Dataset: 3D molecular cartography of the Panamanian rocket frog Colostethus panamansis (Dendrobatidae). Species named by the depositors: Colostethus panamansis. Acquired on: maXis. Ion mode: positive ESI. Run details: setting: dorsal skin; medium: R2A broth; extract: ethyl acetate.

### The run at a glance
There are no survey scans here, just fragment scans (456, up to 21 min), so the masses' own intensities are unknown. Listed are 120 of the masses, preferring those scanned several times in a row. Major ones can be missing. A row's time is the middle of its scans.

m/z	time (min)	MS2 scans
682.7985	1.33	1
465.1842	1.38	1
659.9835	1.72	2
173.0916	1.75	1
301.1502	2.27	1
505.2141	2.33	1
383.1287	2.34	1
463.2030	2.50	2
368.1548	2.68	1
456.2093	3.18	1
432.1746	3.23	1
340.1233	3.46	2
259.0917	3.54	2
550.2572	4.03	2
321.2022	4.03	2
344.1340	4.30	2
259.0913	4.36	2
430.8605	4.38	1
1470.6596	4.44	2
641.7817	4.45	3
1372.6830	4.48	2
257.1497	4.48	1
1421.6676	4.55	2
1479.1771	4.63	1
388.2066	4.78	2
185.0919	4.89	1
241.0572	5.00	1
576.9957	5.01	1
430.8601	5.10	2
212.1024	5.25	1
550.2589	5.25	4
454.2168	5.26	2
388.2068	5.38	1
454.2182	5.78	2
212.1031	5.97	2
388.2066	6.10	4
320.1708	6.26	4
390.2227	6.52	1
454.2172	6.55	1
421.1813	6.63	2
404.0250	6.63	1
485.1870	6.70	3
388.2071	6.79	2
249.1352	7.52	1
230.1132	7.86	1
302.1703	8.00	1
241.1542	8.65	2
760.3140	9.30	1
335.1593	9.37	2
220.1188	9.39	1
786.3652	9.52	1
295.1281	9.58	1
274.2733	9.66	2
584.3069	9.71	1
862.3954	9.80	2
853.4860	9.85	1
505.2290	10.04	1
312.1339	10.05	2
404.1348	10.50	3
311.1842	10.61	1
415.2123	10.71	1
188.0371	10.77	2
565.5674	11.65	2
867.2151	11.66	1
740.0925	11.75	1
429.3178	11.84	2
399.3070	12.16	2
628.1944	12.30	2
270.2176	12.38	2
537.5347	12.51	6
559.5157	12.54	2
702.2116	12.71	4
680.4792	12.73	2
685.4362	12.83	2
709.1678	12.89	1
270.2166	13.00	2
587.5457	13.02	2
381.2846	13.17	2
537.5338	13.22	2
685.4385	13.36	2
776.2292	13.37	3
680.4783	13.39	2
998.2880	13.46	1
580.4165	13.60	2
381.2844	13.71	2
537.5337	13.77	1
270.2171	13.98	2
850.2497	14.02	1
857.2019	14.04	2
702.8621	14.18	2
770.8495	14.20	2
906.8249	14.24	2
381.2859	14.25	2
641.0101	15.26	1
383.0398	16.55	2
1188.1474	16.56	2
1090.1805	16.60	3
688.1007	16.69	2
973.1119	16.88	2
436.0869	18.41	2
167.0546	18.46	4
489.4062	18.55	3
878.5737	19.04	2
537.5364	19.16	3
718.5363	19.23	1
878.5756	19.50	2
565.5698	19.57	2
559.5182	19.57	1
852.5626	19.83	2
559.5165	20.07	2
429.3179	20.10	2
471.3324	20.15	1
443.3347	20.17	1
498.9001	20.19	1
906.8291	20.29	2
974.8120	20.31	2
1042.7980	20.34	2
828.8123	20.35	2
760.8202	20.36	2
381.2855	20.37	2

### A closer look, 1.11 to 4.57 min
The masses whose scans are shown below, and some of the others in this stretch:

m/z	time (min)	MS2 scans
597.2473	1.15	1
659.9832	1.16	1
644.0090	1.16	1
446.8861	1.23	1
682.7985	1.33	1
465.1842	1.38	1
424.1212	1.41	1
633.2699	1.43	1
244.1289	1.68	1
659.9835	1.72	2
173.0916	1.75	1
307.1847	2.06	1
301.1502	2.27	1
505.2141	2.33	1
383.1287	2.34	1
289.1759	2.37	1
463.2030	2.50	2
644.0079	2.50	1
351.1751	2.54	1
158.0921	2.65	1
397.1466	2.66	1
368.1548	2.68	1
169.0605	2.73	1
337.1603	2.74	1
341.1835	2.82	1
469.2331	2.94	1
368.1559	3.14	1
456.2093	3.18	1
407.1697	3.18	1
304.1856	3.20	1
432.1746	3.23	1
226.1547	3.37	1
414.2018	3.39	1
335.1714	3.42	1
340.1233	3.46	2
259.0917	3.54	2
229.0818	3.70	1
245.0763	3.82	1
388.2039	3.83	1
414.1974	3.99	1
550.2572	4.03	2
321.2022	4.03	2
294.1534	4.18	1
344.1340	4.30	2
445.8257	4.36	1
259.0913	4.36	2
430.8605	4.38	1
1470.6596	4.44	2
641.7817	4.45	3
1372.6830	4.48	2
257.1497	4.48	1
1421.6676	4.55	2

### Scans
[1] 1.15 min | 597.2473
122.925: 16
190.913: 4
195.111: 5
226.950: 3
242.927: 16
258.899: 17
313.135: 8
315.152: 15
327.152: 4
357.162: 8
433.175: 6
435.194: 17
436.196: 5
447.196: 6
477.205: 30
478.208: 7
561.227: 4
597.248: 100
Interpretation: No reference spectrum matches. Formula: undetermined. Precursor loses 2 H2O to 561.227, C6H10O5 to 435.194.

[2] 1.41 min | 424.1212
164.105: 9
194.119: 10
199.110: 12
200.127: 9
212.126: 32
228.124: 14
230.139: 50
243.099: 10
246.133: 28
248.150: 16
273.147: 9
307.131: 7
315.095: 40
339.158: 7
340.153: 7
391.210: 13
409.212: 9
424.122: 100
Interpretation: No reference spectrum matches. Candidate ion formulas, none certain: C21H23NNaO5S+ 0.13.

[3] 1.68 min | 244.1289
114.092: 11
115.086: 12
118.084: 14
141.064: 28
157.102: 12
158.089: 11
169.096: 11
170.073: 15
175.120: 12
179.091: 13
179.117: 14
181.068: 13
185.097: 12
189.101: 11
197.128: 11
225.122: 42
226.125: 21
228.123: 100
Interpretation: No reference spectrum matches. Formula: undetermined. Precursor loses C2H5NO2 to 169.096, C5H7NO3 to 115.086. Small ions: 115.086 C5H11N2O+.

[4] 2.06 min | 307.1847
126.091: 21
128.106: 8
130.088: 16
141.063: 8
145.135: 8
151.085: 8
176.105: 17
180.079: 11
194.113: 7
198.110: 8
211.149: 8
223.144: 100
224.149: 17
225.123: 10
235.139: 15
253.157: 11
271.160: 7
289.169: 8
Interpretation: Tentative composition C13H27N2O6+. This scan alone may not settle the call.
Fragment ions: 126.091 = C7H12NO+; 128.106 = C7H14NO+; 130.088 = C6H12NO2+; 145.135 = C7H17N2O+; 151.085 = C8H11N2O+; 223.144 = C12H19N2O2+; 225.123 = C11H17N2O3+; 253.157 = C13H21N2O3+

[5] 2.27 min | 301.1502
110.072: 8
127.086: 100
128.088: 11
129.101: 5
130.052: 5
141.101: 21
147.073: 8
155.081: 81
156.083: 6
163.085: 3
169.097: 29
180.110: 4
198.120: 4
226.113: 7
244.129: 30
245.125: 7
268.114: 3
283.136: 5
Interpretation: Ion C12H21N4O5+, likely [M+H]+ of C12H20N4O5; structure open.
Fragment ions: 110.072 = C5H8N3+; 127.086 = C6H11N2O+; 129.101 = C6H13N2O+; 141.101 = C7H13N2O+; 155.081 = C7H11N2O2+; 169.097 = C8H13N2O2+; 244.129 = C10H18N3O4+; 245.125 = C9H17N4O4+

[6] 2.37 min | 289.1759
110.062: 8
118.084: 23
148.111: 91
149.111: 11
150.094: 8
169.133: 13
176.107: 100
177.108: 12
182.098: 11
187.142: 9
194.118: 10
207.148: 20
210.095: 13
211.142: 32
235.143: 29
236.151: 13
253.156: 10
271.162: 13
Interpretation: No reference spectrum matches. Candidate ion formulas, none certain: C13H25N2O5+ 0.86. Top candidate: [M+H]+ of C13H24N2O5. Assuming C13H25N2O5+: fragments: 253.156 C13H21N2O3+, 236.151 C10H22NO5+, 235.143 C13H19N2O2+, 211.142 C11H19N2O2+, 207.148 C12H19N2O+, 194.118 C11H16NO2+, 187.142 C9H19N2O2+, 176.107 C11H14NO+, 169.133 C9H17N2O+, 148.111 C10H14N+, 110.062 C6H8NO+. Precursor loses 2 H2O to 253.156, 3 H2O to 235.143.

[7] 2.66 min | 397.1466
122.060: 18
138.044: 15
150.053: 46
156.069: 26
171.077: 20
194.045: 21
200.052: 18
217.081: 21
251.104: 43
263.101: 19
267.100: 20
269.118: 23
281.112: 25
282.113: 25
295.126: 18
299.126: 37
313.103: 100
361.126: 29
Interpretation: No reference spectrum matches. Formula: undetermined. Precursor loses 2 H2O to 361.126, C6H12O6 to 217.081.

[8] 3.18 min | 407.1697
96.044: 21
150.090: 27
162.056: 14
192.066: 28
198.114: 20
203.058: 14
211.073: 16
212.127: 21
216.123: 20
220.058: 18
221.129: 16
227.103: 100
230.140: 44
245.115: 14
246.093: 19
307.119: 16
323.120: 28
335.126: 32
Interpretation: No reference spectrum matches. Formula: undetermined. Precursor loses C6H10O5 to 245.115, C6H12O6 to 227.103.

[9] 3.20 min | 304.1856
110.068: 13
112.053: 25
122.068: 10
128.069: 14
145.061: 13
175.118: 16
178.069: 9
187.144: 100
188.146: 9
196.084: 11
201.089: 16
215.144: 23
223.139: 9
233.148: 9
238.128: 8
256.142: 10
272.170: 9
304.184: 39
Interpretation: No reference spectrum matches. Candidate ion formulas, none certain: C13H26N3O5+ 0.08.

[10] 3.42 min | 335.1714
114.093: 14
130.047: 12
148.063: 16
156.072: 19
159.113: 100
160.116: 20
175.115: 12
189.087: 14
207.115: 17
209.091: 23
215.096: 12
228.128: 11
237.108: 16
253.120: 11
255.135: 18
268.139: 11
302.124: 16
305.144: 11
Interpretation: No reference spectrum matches. Formula: undetermined.

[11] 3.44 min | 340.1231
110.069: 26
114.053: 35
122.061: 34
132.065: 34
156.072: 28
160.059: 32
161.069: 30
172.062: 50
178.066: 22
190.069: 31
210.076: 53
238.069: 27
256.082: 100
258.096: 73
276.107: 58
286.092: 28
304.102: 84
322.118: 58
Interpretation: Tentative composition C12H22NO10+. This scan alone may not settle the call.
Fragment ions: 122.061 = C7H8NO+; 132.065 = C5H10NO3+; 160.059 = C6H10NO4+; 172.062 = C7H10NO4+; 190.069 = C7H12NO5+; 210.076 = C10H12NO4+; 256.082 = C11H14NO6+; 258.096 = C11H16NO6+; 276.107 = C11H18NO7+; 286.092 = C12H16NO7+; 304.102 = C12H18NO8+

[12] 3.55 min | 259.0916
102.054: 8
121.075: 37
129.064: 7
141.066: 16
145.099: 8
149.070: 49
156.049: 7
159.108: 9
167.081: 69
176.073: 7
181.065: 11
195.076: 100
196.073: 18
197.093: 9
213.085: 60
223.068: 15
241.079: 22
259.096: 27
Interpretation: Tentative composition C10H15N2O6+.
Fragment ions: 102.054 = C4H8NO2+; 121.075 = C7H9N2+; 141.066 = C6H9N2O2+; 145.099 = C6H13N2O2+; 149.070 = C8H9N2O+; 156.049 = C3H10NO6+; 167.081 = C8H11N2O2+; 195.076 = C9H11N2O3+; 197.093 = C9H13N2O3+; 213.085 = C9H13N2O4+; 259.096 = C10H15N2O6+ (precursor)

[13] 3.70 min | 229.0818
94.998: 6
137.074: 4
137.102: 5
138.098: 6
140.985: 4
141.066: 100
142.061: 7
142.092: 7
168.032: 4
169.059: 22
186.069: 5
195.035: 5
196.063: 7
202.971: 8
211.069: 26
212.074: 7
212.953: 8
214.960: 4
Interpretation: Tentative composition C9H13N2O5+.
Fragment ions: 141.066 = C6H9N2O2+; 169.059 = C7H9N2O3+; 211.069 = C9H11N2O4+

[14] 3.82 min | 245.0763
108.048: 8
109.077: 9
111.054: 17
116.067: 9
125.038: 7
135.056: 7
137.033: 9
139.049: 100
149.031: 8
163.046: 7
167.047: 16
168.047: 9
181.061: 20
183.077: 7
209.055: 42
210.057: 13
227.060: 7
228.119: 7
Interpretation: Tentative composition C9H13N2O6+.
Fragment ions: 109.077 = C6H9N2+; 111.054 = C5H7N2O+; 135.056 = C7H7N2O+; 139.049 = C6H7N2O2+; 167.047 = C7H7N2O3+; 181.061 = C8H9N2O3+; 183.077 = C8H11N2O3+; 209.055 = C9H9N2O4+
Possible structures for C9H12N2O6 [M+H]+ (probability): Pseudouridine, O=c1[nH]cc(C2OC(CO)C(O)C2O)c(=O)[nH]1: 25%; other: 75%

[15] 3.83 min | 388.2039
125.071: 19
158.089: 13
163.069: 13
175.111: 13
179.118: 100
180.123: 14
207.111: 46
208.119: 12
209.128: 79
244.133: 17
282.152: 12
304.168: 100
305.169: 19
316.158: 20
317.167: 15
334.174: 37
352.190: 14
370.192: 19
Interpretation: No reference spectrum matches. Formula: undetermined. Precursor loses H2O to 370.192, 3 H2O to 334.174.

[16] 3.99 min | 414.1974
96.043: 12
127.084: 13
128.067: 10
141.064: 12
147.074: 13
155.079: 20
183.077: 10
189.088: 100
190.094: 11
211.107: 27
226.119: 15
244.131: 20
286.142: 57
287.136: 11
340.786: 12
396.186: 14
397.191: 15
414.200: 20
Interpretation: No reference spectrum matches. Formula: undetermined. Precursor loses H2O to 396.186.

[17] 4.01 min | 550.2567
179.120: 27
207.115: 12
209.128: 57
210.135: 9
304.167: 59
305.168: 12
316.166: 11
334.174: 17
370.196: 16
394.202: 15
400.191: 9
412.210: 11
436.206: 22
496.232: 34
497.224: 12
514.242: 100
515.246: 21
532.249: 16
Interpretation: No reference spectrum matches. Candidate ion formulas, none certain: C28H41NO8P+ 0.86; C27H40N3O7S+ 0.13. Top candidate: [M+H]+ of C28H40NO8P. Assuming C28H41NO8P+: assigned ions: 532.249 C28H39NO7P+, 497.224 C25H38O8P+, 334.174 C15H29NO5P+, 316.166 C15H27NO4P+, 210.135 C8H20NO5+, 209.128 C9H22O3P+. Precursor loses H2O to 532.249, C6H12O6 to 370.196.

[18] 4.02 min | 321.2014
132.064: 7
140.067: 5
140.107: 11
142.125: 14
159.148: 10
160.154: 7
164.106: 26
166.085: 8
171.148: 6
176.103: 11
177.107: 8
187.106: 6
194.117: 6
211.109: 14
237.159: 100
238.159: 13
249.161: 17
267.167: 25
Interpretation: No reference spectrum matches. Candidate ion formulas, none certain: C14H29N2O6+ 0.14. Precursor loses 3 H2O to 267.167, C6H10O5 to 159.148. Small ions: 160.154 C6H18N5+, 132.064 C5H10NO3+.

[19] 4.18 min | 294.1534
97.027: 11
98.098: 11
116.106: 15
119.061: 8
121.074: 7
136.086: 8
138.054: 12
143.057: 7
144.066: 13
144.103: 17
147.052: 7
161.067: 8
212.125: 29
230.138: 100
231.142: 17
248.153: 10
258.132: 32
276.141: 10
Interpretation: Ion C12H24NO7+, likely [M+H]+ of C12H23NO7; structure open.
Fragment ions: 97.027 = C5H5O2+; 98.098 = C6H12N+; 116.106 = C6H14NO+; 138.054 = C7H8NO2+; 144.066 = C6H10NO3+; 144.103 = C7H14NO2+; 230.138 = C11H20NO4+; 258.132 = C12H20NO5+; 276.141 = C12H22NO6+

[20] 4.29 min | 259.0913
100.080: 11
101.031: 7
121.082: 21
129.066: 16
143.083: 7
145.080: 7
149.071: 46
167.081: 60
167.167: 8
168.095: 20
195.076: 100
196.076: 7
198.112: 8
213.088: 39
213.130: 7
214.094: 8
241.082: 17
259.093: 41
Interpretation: Ion C10H15N2O6+, likely [M+H]+ of C10H14N2O6; structure open.
Fragment ions: 129.066 = C5H9N2O2+; 143.083 = C6H11N2O2+; 149.071 = C8H9N2O+; 167.081 = C8H11N2O2+; 195.076 = C9H11N2O3+; 213.088 = C9H13N2O4+; 241.082 = C10H13N2O5+; 259.093 = C10H15N2O6+ (precursor)

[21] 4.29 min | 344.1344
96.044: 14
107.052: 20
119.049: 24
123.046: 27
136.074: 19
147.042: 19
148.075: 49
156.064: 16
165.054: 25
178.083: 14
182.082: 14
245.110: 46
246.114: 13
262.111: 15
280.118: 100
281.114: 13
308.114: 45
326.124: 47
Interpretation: Ion C15H22NO8+, likely [M+H]+ of C15H21NO8; structure open.
Fragment ions: 96.044 = C5H6NO+; 119.049 = C8H7O+; 123.046 = C7H7O2+; 148.075 = C9H10NO+; 156.064 = C7H10NO3+; 165.054 = C9H9O3+; 182.082 = C9H12NO3+; 280.118 = C14H18NO5+; 308.114 = C15H18NO6+; 326.124 = C15H20NO7+

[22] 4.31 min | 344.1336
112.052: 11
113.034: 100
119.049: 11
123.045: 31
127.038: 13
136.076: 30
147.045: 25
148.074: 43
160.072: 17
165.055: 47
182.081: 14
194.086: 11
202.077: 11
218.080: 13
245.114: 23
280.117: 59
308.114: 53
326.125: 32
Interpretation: The ion is C15H22NO8+. Likely class: Carboxylic acids and derivatives.
Fragment ions: 119.049 = C8H7O+; 123.045 = C7H7O2+; 127.038 = C6H7O3+; 136.076 = C8H10NO+; 147.045 = C9H7O2+; 165.055 = C9H9O3+; 182.081 = C9H12NO3+; 218.080 = C12H12NO3+; 280.117 = C14H18NO5+; 308.114 = C15H18NO6+; 326.125 = C15H20NO7+

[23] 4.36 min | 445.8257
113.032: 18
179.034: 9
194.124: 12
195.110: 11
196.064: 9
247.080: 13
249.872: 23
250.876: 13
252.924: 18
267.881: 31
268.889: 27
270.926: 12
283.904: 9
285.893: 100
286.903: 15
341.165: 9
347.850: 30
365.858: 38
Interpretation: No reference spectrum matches. Formula: undetermined. Precursor loses HPO3 to 365.858, H3PO4 to 347.850.

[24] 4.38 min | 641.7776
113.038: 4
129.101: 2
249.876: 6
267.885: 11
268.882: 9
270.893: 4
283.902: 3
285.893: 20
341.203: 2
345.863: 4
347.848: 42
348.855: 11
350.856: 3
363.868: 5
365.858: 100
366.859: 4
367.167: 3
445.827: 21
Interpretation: Reads as inorganic or metal-containing ion.

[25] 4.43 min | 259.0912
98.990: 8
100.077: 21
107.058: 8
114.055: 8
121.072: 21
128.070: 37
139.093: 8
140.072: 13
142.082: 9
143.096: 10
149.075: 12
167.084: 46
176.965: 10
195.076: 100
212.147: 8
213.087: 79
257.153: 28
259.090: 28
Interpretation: Tentative composition C10H15N2O6+. This scan alone may not settle the call.
Fragment ions: 100.077 = C5H10NO+; 114.055 = C5H8NO2+; 128.070 = C6H10NO2+; 140.072 = C7H10NO2+; 195.076 = C9H11N2O3+; 213.087 = C9H13N2O4+; 259.090 = C10H15N2O6+ (precursor)

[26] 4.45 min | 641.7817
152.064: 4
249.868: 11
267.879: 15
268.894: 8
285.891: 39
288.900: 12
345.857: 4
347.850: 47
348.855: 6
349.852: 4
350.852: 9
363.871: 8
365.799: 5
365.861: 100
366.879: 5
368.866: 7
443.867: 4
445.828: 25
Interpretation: Reads as inorganic or metal-containing ion.

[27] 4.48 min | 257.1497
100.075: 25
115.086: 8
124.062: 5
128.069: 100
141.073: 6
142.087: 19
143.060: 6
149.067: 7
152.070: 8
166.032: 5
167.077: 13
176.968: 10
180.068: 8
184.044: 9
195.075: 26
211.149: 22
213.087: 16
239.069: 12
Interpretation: Tentative composition C12H21N2O4+.
Fragment ions: 100.075 = C5H10NO+; 115.086 = C5H11N2O+; 124.062 = C3H10NO4+; 128.069 = C6H10NO2+; 142.087 = C7H12NO2+; 143.060 = C9H7N2+; 152.070 = C8H10NO2+; 195.075 = C9H11N2O3+; 213.087 = C9H13N2O4+

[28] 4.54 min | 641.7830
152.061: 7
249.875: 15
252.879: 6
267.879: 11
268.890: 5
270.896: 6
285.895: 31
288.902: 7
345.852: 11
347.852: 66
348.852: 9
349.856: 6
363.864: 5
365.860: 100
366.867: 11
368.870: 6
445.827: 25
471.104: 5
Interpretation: Reads as inorganic or metal-containing ion.

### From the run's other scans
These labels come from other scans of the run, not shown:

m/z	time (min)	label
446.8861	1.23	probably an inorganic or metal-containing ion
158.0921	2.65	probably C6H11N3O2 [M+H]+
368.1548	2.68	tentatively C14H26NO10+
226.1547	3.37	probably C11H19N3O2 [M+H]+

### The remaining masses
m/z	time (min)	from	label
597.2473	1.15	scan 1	unassigned
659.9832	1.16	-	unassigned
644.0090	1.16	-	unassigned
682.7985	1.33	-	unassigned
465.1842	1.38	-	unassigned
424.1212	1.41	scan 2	unassigned
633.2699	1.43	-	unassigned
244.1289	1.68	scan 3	unassigned
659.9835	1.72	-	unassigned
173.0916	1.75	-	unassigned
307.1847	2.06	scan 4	tentatively C13H27N2O6+
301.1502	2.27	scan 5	probably C12H20N4O5 [M+H]+
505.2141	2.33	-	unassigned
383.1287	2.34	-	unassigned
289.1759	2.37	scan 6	unassigned
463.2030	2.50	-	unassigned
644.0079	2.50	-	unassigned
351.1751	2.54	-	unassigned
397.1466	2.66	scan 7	unassigned
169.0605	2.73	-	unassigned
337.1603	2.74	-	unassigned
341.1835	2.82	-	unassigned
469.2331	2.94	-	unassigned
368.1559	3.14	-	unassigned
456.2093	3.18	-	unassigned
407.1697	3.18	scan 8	unassigned
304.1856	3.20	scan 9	unassigned
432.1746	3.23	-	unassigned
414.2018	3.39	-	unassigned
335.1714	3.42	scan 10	unassigned
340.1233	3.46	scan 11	tentatively C12H22NO10+
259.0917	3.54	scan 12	tentatively C10H15N2O6+
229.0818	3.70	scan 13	tentatively C9H13N2O5+
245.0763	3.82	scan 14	tentatively C9H13N2O6+
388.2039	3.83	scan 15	unassigned
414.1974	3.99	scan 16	unassigned
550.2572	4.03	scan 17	unassigned
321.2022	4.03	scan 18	unassigned
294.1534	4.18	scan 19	probably C12H23NO7 [M+H]+
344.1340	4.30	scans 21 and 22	probably C15H21NO8 [M+H]+
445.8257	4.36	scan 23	unassigned
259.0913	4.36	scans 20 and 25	probably C10H14N2O6 [M+H]+
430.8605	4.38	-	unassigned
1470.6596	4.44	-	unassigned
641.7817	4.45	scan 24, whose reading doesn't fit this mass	unassigned
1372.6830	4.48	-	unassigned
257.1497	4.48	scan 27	tentatively C12H21N2O4+
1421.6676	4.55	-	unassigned